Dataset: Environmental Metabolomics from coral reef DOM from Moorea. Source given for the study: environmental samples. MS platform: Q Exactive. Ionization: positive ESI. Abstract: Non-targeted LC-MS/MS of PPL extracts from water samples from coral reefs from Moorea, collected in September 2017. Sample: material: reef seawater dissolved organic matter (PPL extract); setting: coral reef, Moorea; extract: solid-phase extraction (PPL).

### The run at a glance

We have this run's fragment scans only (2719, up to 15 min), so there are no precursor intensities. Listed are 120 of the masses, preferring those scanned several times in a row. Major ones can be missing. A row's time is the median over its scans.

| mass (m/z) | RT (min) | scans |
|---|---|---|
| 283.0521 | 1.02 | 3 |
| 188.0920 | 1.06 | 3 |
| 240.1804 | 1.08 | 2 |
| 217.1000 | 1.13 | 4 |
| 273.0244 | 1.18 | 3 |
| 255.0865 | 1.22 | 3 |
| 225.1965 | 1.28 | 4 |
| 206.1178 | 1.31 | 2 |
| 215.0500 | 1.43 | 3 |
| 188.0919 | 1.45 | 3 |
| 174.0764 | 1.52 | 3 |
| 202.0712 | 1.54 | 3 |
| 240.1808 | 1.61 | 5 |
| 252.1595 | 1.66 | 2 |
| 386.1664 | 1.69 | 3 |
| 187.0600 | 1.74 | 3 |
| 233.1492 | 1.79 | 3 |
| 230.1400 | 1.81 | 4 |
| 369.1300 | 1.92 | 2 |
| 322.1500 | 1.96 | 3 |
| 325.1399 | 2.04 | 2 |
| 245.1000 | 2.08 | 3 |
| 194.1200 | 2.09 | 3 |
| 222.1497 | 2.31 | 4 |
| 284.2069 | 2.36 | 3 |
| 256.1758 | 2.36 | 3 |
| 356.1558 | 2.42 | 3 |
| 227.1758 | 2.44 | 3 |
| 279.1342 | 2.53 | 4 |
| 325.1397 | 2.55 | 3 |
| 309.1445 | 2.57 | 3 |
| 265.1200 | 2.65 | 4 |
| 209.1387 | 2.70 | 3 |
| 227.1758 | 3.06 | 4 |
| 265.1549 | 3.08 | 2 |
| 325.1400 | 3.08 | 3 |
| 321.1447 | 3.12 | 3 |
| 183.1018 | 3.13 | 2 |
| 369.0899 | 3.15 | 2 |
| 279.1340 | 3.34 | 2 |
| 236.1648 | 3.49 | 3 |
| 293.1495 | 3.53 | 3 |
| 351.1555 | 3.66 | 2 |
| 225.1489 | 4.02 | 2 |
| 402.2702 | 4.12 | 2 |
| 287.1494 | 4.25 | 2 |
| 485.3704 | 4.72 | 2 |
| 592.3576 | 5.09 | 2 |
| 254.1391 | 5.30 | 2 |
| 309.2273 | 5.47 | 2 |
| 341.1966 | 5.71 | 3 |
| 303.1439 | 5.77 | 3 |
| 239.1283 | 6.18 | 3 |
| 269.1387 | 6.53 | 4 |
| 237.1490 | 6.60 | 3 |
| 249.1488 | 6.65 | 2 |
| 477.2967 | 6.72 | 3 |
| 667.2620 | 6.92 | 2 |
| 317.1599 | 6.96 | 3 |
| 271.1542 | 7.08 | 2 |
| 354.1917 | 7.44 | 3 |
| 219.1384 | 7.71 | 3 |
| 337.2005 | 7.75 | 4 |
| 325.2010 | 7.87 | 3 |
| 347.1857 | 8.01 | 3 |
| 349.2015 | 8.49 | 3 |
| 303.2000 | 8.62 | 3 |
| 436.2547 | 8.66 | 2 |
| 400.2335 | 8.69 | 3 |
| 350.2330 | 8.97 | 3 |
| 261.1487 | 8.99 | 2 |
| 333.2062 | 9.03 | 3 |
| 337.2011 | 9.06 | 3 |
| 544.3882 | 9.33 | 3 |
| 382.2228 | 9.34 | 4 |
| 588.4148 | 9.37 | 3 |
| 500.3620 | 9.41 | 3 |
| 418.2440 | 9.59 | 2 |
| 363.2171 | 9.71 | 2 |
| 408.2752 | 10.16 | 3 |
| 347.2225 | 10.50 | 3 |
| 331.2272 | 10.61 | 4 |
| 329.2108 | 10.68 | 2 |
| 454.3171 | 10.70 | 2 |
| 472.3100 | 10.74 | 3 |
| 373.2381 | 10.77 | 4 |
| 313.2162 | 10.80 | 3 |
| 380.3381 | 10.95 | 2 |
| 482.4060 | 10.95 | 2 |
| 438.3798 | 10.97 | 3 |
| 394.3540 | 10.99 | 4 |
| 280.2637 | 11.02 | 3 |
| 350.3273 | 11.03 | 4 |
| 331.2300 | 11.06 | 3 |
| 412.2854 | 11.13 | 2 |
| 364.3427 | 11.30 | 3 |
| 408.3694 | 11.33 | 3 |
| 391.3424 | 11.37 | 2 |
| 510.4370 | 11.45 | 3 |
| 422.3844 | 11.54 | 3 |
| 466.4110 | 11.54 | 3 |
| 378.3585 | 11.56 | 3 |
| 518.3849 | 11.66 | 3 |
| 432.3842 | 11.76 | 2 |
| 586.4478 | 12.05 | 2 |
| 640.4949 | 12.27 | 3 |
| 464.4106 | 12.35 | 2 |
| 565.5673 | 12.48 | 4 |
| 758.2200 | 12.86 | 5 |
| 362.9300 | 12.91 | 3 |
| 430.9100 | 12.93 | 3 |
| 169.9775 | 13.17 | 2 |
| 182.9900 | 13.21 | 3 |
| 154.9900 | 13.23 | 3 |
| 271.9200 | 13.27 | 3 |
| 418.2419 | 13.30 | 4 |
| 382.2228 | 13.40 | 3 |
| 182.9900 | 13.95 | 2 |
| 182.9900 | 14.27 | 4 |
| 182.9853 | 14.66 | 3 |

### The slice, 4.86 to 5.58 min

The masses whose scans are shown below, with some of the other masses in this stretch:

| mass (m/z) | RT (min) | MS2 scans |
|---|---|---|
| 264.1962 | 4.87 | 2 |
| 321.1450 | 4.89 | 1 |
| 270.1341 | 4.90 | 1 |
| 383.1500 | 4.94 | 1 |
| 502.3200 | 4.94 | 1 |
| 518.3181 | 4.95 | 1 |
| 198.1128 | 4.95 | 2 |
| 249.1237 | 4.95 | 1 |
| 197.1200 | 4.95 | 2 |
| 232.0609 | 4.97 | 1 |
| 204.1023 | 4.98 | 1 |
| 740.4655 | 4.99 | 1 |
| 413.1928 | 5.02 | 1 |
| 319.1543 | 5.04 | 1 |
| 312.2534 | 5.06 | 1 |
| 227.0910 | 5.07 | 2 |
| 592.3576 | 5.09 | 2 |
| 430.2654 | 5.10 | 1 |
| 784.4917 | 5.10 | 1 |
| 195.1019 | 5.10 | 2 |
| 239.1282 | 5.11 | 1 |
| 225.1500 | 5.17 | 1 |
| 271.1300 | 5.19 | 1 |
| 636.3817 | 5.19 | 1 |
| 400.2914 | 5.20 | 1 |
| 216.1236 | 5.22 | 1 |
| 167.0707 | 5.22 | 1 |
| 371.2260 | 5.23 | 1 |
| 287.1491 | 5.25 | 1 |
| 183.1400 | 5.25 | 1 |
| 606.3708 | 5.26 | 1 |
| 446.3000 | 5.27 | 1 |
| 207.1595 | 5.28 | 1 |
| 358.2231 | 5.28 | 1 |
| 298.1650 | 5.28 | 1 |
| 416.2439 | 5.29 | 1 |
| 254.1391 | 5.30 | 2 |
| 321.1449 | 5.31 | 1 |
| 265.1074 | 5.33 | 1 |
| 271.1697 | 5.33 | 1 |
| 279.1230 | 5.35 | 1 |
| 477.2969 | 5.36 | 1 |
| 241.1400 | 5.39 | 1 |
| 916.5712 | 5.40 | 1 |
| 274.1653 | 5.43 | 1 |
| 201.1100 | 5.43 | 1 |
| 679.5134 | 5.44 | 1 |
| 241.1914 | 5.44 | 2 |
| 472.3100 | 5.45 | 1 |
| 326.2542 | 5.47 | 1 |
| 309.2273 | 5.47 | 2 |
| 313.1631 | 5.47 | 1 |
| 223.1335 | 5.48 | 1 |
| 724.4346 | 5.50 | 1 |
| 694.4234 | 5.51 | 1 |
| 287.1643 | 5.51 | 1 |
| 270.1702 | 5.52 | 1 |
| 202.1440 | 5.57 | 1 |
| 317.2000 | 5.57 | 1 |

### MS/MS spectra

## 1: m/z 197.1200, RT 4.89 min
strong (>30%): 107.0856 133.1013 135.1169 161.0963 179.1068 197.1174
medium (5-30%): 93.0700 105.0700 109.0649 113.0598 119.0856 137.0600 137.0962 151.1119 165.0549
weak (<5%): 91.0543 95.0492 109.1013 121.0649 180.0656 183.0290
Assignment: Likely formula C11H16O3 ([M+H]+, ion C11H17O3+).
Ranked candidates for C11H16O3 [M+H]+:
  Loliolide, CC1(C)CC(O)CC2(C)OC(=O)C=C12 (0.29)
  not listed (0.71)
Peaks:
  m/z 197.1174 C11H17O3+ precursor
  m/z 179.1068 C11H15O2+ (H2O lost)
  m/z 161.0963 C11H13O+ (2 H2O lost)
  m/z 151.1119 C10H15O+ (CH2O2 lost)
  m/z 137.0962 C9H13O+ (C2H4O2 lost)
  m/z 137.0600 C8H9O2+ (C3H8O lost)
  m/z 135.1169 C10H15+ (CH2O3 lost)
  m/z 133.1013 C10H13+ (CH2O2 + H2O lost)
  m/z 121.0649 C8H9O+ (C3H8O2 lost)
  m/z 119.0856 C9H11+ (C2H6O3 lost)
  m/z 113.0598 C6H9O2+ (C5H8O lost)
  m/z 109.1013 C8H13+ (C3H4O3 lost)
  m/z 109.0649 C7H9O+ (C4H8O2 lost)
  m/z 107.0856 C8H11+ (C3H6O3 lost)
  m/z 105.0700 C8H9+ (C3H8O3 lost)
  m/z 95.0492 C6H7O+
  m/z 93.0700 C7H9+
  m/z 91.0543 C7H7+

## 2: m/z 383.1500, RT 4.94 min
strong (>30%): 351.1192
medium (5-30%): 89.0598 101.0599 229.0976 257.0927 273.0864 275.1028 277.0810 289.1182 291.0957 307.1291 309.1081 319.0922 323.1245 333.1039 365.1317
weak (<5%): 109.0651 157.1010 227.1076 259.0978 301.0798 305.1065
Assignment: By mass alone: 101.0599 C5H9O2+, 89.0598 C4H9O2+.

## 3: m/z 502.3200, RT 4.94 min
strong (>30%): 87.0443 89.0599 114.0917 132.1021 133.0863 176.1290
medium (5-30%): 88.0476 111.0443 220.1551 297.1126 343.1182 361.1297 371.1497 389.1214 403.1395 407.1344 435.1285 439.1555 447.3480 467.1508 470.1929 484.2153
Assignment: Best ion formula, uncertain: C26H48NO6S+.
Peaks:
  m/z 220.1551 C10H22NO4+
  m/z 176.1290 C8H18NO3+
  m/z 132.1021 C6H14NO2+
  m/z 114.0917 C6H12NO+
  m/z 111.0443 C6H7O2+
  m/z 87.0443 C4H7O2+

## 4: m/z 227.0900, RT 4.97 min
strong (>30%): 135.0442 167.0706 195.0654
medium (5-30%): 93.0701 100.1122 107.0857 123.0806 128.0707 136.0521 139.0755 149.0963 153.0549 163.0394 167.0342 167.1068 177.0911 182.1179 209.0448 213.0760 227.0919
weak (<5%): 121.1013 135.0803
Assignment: By mass alone: 153.0549 C8H9O3+, 149.0963 C10H13O+, 123.0806 C8H11O+, 107.0857 C8H11+, 93.0701 C7H9+.

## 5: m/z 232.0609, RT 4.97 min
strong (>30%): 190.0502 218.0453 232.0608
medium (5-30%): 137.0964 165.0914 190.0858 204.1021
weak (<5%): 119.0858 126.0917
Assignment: Best ion formula, uncertain: C12H10NO4+. The call may need more than this one scan.
Ranked candidates for C12H9NO4 [M+H]+:
  2-methoxycarbonylquinoline-4-carboxylic acid, COC(=O)c1cc(C(=O)O)c2ccccc2n1 (0.27)
  8-methoxycarbonylquinoline-4-carboxylic acid, COC(=O)c1cccc2c(C(=O)O)ccnc12 (0.05)
  not listed (0.68)
Peaks:
  m/z 232.0608 C12H10NO4+ precursor
  m/z 218.0453 C11H8NO4+ (CH2 lost)
  m/z 190.0502 C10H8NO3+ (C2H2O lost)

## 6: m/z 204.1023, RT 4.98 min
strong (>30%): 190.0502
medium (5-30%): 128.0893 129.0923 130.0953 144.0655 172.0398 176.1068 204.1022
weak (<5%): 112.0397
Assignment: The ion is C12H14NO2+. A better scan would help confirm this. Some main peaks are unassigned, so the spectrum may be mixed.

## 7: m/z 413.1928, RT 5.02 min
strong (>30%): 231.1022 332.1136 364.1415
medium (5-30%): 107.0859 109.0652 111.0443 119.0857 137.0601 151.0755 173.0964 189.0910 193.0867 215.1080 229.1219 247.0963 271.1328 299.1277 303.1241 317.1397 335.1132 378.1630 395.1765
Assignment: Best ion formula, uncertain: C19H29N2O8+. This ion alone may not settle the call.
Peaks:
  m/z 335.1132 C17H19O7+
  m/z 332.1136 C17H18NO6+
  m/z 317.1397 C18H21O5+
  m/z 303.1241 C17H19O5+
  m/z 299.1277 C18H19O4+
  m/z 271.1328 C17H19O3+
  m/z 247.0963 C14H15O4+
  m/z 231.1022 C14H15O3+
  m/z 229.1219 C15H17O2+
  m/z 193.0867 C11H13O3+
  m/z 189.0910 C12H13O2+
  m/z 173.0964 C12H13O+
  m/z 151.0755 C9H11O2+
  m/z 137.0601 C8H9O2+
  m/z 119.0857 C9H11+
  m/z 111.0443 C6H7O2+
  m/z 109.0652 C7H9O+
  m/z 107.0859 C8H11+

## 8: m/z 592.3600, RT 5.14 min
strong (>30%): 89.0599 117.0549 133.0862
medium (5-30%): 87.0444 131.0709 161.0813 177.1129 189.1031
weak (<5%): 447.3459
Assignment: Ranked ion formulas (unconfirmed): C31H50N3O8+ 0.63. Assuming C31H50N3O8+: assigned product ions: 189.1031 C11H13N2O+, 161.0813 C7H13O4+, 131.0709 C6H11O3+, 117.0549 C5H9O3+, 87.0444 C4H7O2+.

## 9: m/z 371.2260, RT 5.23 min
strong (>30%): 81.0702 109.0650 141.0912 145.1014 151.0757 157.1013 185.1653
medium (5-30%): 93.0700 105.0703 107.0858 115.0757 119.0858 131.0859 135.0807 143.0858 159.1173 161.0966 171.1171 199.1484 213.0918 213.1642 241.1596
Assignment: By mass alone: 171.1171 C13H15+, 159.1173 C12H15+, 157.1013 C12H13+, 151.0757 C9H11O2+, 145.1014 C11H13+, 143.0858 C11H11+, 141.0912 C8H13O2+, 135.0807 C9H11O+, 131.0859 C10H11+, 119.0858 C9H11+, 115.0757 C6H11O2+, 109.0650 C7H9O+, 107.0858 C8H11+, 105.0703 C8H9+, 93.0700 C7H9+, 81.0702 C6H9+.

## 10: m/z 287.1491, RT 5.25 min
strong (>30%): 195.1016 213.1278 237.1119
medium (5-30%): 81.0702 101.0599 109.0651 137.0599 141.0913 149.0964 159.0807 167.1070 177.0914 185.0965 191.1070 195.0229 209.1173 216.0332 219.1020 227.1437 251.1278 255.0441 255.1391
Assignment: Best ion formula, uncertain: C14H23O6+. This ion alone may not settle the call.
Peaks:
  m/z 251.1278 C14H19O4+ (2 H2O lost)
  m/z 237.1119 C13H17O4+
  m/z 219.1020 C13H15O3+
  m/z 209.1173 C12H17O3+ (C2H6O3 lost)
  m/z 195.1016 C11H15O3+ (C3H8O3 lost)
  m/z 191.1070 C12H15O2+
  m/z 185.0965 C13H13O+
  m/z 177.0914 C11H13O2+
  m/z 167.1070 C10H15O2+
  m/z 159.0807 C11H11O+
  m/z 149.0964 C10H13O+
  m/z 141.0913 C8H13O2+
  m/z 137.0599 C8H9O2+
  m/z 109.0651 C7H9O+
  m/z 101.0599 C5H9O2+
  m/z 81.0702 C6H9+

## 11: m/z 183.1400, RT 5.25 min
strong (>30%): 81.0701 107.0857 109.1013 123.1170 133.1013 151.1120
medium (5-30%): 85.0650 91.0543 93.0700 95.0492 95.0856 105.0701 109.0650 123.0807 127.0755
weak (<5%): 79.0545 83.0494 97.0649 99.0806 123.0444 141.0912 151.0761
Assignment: By mass alone: 151.1120 C10H15O+, 127.0755 C7H11O2+, 123.1170 C9H15+, 123.0807 C8H11O+, 109.1013 C8H13+, 109.0650 C7H9O+, 107.0857 C8H11+, 95.0856 C7H11+, 95.0492 C6H7O+, 93.0700 C7H9+, 85.0650 C5H9O+, 81.0701 C6H9+.

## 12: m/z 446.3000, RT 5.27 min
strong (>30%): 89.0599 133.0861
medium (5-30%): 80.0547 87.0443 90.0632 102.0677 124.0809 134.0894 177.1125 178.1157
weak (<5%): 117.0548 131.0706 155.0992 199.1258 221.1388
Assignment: Best ion formula, uncertain: C23H41N3NaO4+. This ion alone may not settle the call.
Peaks:
  m/z 87.0443 C4H7O2+

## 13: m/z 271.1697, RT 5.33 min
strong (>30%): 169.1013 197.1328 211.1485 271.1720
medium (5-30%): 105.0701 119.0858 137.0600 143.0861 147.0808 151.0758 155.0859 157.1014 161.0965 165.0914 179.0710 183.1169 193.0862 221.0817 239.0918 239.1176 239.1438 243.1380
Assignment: The ion is C18H23O2+.
Peaks:
  m/z 271.1720 C18H23O2+ precursor
  m/z 243.1380 C16H19O2+ (C2H4 lost)
  m/z 239.1438 C17H19O+ (CH4O lost)
  m/z 211.1485 C16H19+ (C2H4O2 lost)
  m/z 197.1328 C15H17+ (C3H6O2 lost)
  m/z 183.1169 C14H15+ (C4H8O2 lost)
  m/z 169.1013 C13H13+
  m/z 165.0914 C10H13O2+
  m/z 161.0965 C11H13O+
  m/z 157.1014 C12H13+
  m/z 155.0859 C12H11+
  m/z 151.0758 C9H11O2+
  m/z 147.0808 C10H11O+
  m/z 143.0861 C11H11+
  m/z 137.0600 C8H9O2+
  m/z 119.0858 C9H11+
  m/z 105.0701 C8H9+

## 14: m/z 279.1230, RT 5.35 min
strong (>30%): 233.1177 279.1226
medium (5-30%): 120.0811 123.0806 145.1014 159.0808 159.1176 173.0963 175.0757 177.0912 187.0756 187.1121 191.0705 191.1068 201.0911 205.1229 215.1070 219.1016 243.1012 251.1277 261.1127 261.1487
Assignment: Level 4: C15H19O5+.
Peaks:
  m/z 279.1226 C15H19O5+ precursor
  m/z 261.1127 C15H17O4+ (H2O lost)
  m/z 251.1277 C14H19O4+ (CO lost)
  m/z 243.1012 C15H15O3+ (2 H2O lost)
  m/z 233.1177 C14H17O3+ (CH2O2 lost)
  m/z 219.1016 C13H15O3+ (C2H4O2 lost)
  m/z 215.1070 C14H15O2+ (CH2O2 + H2O lost)
  m/z 205.1229 C13H17O2+ (C2H2O3 lost)
  m/z 201.0911 C13H13O2+ (C2H6O3 lost)
  m/z 191.1068 C12H15O2+ (C3H4O3 lost)
  m/z 191.0705 C11H11O3+ (C4H8O2 lost)
  m/z 187.1121 C13H15O+ (C2H4O4 lost)
  m/z 187.0756 C12H11O2+ (C3H8O3 lost)
  m/z 177.0912 C11H13O2+
  m/z 175.0757 C11H11O2+
  m/z 173.0963 C12H13O+
  m/z 159.1176 C12H15+
  m/z 159.0808 C11H11O+
  m/z 145.1014 C11H13+
  m/z 123.0806 C8H11O+

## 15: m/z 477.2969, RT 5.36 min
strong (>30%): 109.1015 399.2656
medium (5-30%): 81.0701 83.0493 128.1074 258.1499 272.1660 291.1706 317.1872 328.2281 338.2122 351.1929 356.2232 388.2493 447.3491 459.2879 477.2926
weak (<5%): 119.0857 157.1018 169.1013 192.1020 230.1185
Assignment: Likely formula C26H40N2O6 ([M+H]+, ion C26H41N2O6+).
Peaks:
  m/z 477.2926 C26H41N2O6+ precursor
  m/z 399.2656 C24H35N2O3+ (C2H6O3 lost)
  m/z 388.2493 C23H34NO4+ (C3H7NO2 lost)
  m/z 356.2232 C22H30NO3+
  m/z 351.1929 C18H27N2O5+
  m/z 328.2281 C21H30NO2+
  m/z 317.1872 C18H25N2O3+
  m/z 291.1706 C16H23N2O3+
  m/z 258.1499 C16H20NO2+
  m/z 230.1185 C14H16NO2+
  m/z 192.1020 C11H14NO2+
  m/z 169.1013 C13H13+
  m/z 157.1018 C12H13+
  m/z 128.1074 C7H14NO+
  m/z 119.0857 C9H11+
  m/z 109.1015 C8H13+
  m/z 83.0493 C5H7O+
  m/z 81.0701 C6H9+

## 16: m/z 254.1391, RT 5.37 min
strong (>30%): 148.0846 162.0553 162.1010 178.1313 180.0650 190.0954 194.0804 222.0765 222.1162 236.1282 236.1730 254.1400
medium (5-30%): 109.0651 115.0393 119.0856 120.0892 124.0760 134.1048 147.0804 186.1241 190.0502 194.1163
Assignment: The ion is C13H20NO4+. A better scan would help confirm this.

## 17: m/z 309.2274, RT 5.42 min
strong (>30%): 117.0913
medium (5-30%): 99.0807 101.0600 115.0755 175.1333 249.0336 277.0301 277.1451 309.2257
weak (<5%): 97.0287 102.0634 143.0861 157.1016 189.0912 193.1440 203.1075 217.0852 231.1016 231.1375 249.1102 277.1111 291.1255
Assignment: Tentatively PPG (5), CC(O)COC(C)COC(C)COC(C)COC(C)CO or a related isomer (C15H32O6, [M+H]+).
Peaks:
  m/z 309.2257 C15H33O6+ precursor
  m/z 175.1333 C9H19O3+
  m/z 117.0913 C6H13O2+
  m/z 115.0755 C6H11O2+
  m/z 101.0600 C5H9O2+
  m/z 99.0807 C6H11O+

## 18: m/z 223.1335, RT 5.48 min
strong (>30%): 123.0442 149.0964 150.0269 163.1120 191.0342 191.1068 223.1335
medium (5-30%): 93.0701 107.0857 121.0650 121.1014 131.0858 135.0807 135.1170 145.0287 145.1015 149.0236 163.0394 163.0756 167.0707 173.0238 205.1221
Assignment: The ion is C13H19O3+.
Peaks:
  m/z 223.1335 C13H19O3+ precursor
  m/z 205.1221 C13H17O2+ (H2O lost)
  m/z 191.1068 C12H15O2+ (CH4O lost)
  m/z 167.0707 C9H11O3+ (C4H8 lost)
  m/z 163.1120 C11H15O+ (C2H4O2 lost)
  m/z 163.0756 C10H11O2+ (C3H8O lost)
  m/z 149.0964 C10H13O+ (C3H6O2 lost)
  m/z 145.1015 C11H13+ (C2H6O3 lost)
  m/z 135.1170 C10H15+ (C3H4O3 lost)
  m/z 135.0807 C9H11O+ (C4H8O2 lost)
  m/z 131.0858 C10H11+ (C3H8O3 lost)
  m/z 123.0442 C7H7O2+
  m/z 121.1014 C9H13+
  m/z 121.0650 C8H9O+
  m/z 107.0857 C8H11+
  m/z 93.0701 C7H9+

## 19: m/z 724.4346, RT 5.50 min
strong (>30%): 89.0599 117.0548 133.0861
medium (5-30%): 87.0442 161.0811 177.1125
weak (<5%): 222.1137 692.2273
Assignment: Likely formula C31H62O17 ([M+NH4]+, ion C31H66NO17+). Likely class: Carboxylic acids and derivatives.
Ranked candidates for C31H62O17 [M+NH4]+:
  COC(=O)COCCOCCOCCOCCOCCOCCOCCOCCOCCOCCOCCOCCOCCOCCO (0.44)
  O=C(O)CCOCCOCCOCCOCCOCCOCCOCCOCCOCCOCCOCCOCCOCCOCCO (0.09)
  not listed (0.47)
Peaks:
  m/z 222.1137 C12H16NO3+
  m/z 177.1125 C8H17O4+
  m/z 161.0811 C7H13O4+
  m/z 133.0861 C6H13O3+
  m/z 117.0548 C5H9O3+
  m/z 89.0599 C4H9O2+
  m/z 87.0442 C4H7O2+

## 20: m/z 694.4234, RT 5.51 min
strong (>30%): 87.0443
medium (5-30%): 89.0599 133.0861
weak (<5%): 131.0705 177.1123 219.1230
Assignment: Likely formula C30H60O16 ([M+NH4]+, ion C30H64NO16+). Likely class: Organooxygen compounds.
Ranked candidates for C30H60O16 [M+NH4]+:
  CC(=O)OCCOCCOCCOCCOCCOCCOCCOCCOCCOCCOCCOCCOCCOCCO (in silico) (0.18)
  not listed (0.82)
Peaks:
  m/z 177.1123 C8H17O4+
  m/z 133.0861 C6H13O3+
  m/z 131.0705 C6H11O3+
  m/z 89.0599 C4H9O2+
  m/z 87.0443 C4H7O2+

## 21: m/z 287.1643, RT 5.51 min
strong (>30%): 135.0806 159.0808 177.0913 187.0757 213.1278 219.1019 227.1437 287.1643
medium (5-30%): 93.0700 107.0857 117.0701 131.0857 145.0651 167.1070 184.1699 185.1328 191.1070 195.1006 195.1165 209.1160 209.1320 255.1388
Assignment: The ion is C18H23O3+.
Peaks:
  m/z 287.1643 C18H23O3+ precursor
  m/z 255.1388 C17H19O2+ (CH4O lost)
  m/z 227.1437 C16H19O+ (C2H4O2 lost)
  m/z 219.1019 C13H15O3+ (C5H8 lost)
  m/z 213.1278 C15H17O+ (C3H6O2 lost)
  m/z 209.1320 C16H17+ (C2H6O3 lost)
  m/z 195.1165 C15H15+ (C3H8O3 lost)
  m/z 191.1070 C12H15O2+ (C6H8O lost)
  m/z 187.0757 C12H11O2+
  m/z 185.1328 C14H17+
  m/z 177.0913 C11H13O2+
  m/z 167.1070 C10H15O2+
  m/z 159.0808 C11H11O+
  m/z 145.0651 C10H9O+
  m/z 135.0806 C9H11O+
  m/z 131.0857 C10H11+
  m/z 117.0701 C9H9+
  m/z 107.0857 C8H11+
  m/z 93.0700 C7H9+

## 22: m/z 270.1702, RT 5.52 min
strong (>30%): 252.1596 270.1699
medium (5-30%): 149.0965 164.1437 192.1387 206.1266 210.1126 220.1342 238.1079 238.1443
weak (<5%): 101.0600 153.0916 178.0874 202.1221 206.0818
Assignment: Likely formula C14H23NO4 ([M+H]+, ion C14H24NO4+).
Peaks:
  m/z 270.1699 C14H24NO4+ precursor
  m/z 252.1596 C14H22NO3+ (H2O lost)
  m/z 238.1443 C13H20NO3+ (CH4O lost)
  m/z 220.1342 C13H18NO2+
  m/z 210.1126 C11H16NO3+ (C3H8O lost)
  m/z 192.1387 C12H18NO+ (C2H6O3 lost)
  m/z 164.1437 C11H18N+
  m/z 153.0916 C9H13O2+
  m/z 149.0965 C10H13O+

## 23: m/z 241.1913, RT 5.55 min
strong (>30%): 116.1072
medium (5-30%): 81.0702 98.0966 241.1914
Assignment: The ion is C13H25N2O2+. Likely class: Organooxygen compounds.
Peaks:
  m/z 241.1914 C13H25N2O2+ precursor
  m/z 116.1072 C6H14NO+
  m/z 98.0966 C6H12N+
  m/z 81.0702 C6H9+

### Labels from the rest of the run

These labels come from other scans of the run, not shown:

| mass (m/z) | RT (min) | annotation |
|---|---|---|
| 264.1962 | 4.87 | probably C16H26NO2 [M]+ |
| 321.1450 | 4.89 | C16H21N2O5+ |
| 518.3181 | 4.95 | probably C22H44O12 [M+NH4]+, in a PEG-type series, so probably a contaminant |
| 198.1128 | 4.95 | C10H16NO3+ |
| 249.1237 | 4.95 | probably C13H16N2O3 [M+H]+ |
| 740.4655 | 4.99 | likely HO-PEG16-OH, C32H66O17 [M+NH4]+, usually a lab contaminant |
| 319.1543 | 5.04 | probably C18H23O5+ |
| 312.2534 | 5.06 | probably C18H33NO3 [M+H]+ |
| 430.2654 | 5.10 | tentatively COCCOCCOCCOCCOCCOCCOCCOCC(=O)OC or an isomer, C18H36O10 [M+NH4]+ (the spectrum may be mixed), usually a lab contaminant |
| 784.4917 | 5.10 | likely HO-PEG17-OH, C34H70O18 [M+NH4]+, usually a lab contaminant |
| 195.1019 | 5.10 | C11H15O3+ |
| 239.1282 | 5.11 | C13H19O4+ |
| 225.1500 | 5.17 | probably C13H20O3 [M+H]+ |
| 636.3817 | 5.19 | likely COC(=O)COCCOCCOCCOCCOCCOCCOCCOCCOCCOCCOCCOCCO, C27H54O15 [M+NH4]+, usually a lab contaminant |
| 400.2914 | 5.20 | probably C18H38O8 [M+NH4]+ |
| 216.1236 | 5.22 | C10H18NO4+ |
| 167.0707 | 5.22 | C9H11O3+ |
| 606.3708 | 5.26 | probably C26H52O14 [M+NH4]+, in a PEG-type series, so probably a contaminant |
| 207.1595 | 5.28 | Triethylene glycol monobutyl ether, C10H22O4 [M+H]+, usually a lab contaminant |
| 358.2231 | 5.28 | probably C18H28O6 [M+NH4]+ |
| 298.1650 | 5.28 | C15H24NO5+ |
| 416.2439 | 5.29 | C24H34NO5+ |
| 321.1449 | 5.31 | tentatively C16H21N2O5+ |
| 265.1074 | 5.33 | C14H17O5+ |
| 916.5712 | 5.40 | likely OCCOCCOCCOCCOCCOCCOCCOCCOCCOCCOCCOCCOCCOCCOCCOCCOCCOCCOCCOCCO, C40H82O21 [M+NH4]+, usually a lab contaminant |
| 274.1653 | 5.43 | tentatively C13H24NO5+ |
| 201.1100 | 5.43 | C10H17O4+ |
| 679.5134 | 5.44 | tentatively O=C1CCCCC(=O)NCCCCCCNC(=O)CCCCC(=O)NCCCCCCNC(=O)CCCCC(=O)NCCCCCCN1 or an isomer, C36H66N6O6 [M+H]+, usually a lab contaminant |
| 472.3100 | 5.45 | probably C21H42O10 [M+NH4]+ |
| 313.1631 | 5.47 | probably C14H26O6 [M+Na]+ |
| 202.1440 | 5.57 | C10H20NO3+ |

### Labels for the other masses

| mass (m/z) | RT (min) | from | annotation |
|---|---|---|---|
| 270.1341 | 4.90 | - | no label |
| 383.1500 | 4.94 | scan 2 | no label |
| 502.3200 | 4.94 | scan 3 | tentatively C26H48NO6S+ |
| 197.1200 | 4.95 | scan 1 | probably C11H16O3 [M+H]+ |
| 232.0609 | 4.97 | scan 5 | tentatively C12H10NO4+ |
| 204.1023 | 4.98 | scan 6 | probably C12H14NO2+ (the spectrum may be mixed) |
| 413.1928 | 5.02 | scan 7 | tentatively C19H29N2O8+ |
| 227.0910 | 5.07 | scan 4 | no label |
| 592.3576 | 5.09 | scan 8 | no label |
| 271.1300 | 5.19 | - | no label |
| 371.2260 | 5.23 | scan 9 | no label |
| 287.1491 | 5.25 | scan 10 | tentatively C14H23O6+ |
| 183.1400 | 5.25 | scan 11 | no label |
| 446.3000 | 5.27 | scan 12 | tentatively C23H41N3NaO4+ |
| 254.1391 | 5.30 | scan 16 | probably C13H20NO4+ |
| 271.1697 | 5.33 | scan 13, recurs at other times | C18H23O2+ (perhaps background, or a peak's tail) |
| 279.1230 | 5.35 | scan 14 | C15H19O5+ |
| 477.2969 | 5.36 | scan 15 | probably C26H40N2O6 [M+H]+ |
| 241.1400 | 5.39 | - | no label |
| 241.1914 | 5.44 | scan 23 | C13H25N2O2+ |
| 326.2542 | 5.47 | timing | probably [M+NH4]+ of the molecule that gives 309.2273 (tentatively PPG (5) or an isomer), usually a lab contaminant |
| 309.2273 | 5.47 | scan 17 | tentatively PPG (5) or an isomer, C15H32O6 [M+H]+, usually a lab contaminant |
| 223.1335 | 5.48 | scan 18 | C13H19O3+ |
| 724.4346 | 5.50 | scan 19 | probably C31H62O17 [M+NH4]+ |
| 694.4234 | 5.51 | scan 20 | probably C30H60O16 [M+NH4]+, in a PEG-type series, so probably a contaminant |
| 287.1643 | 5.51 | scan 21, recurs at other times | C18H23O3+ (perhaps background, or a peak's tail) |
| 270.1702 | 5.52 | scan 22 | probably C14H23NO4 [M+H]+ |
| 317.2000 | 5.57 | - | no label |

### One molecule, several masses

- At 5.47 min, 2 masses probably come from one molecule, tentatively PPG (5) or an isomer (C15H32O6), usually a lab contaminant: 309.2273 [M+H]+ and 326.2542 [M+NH4]+.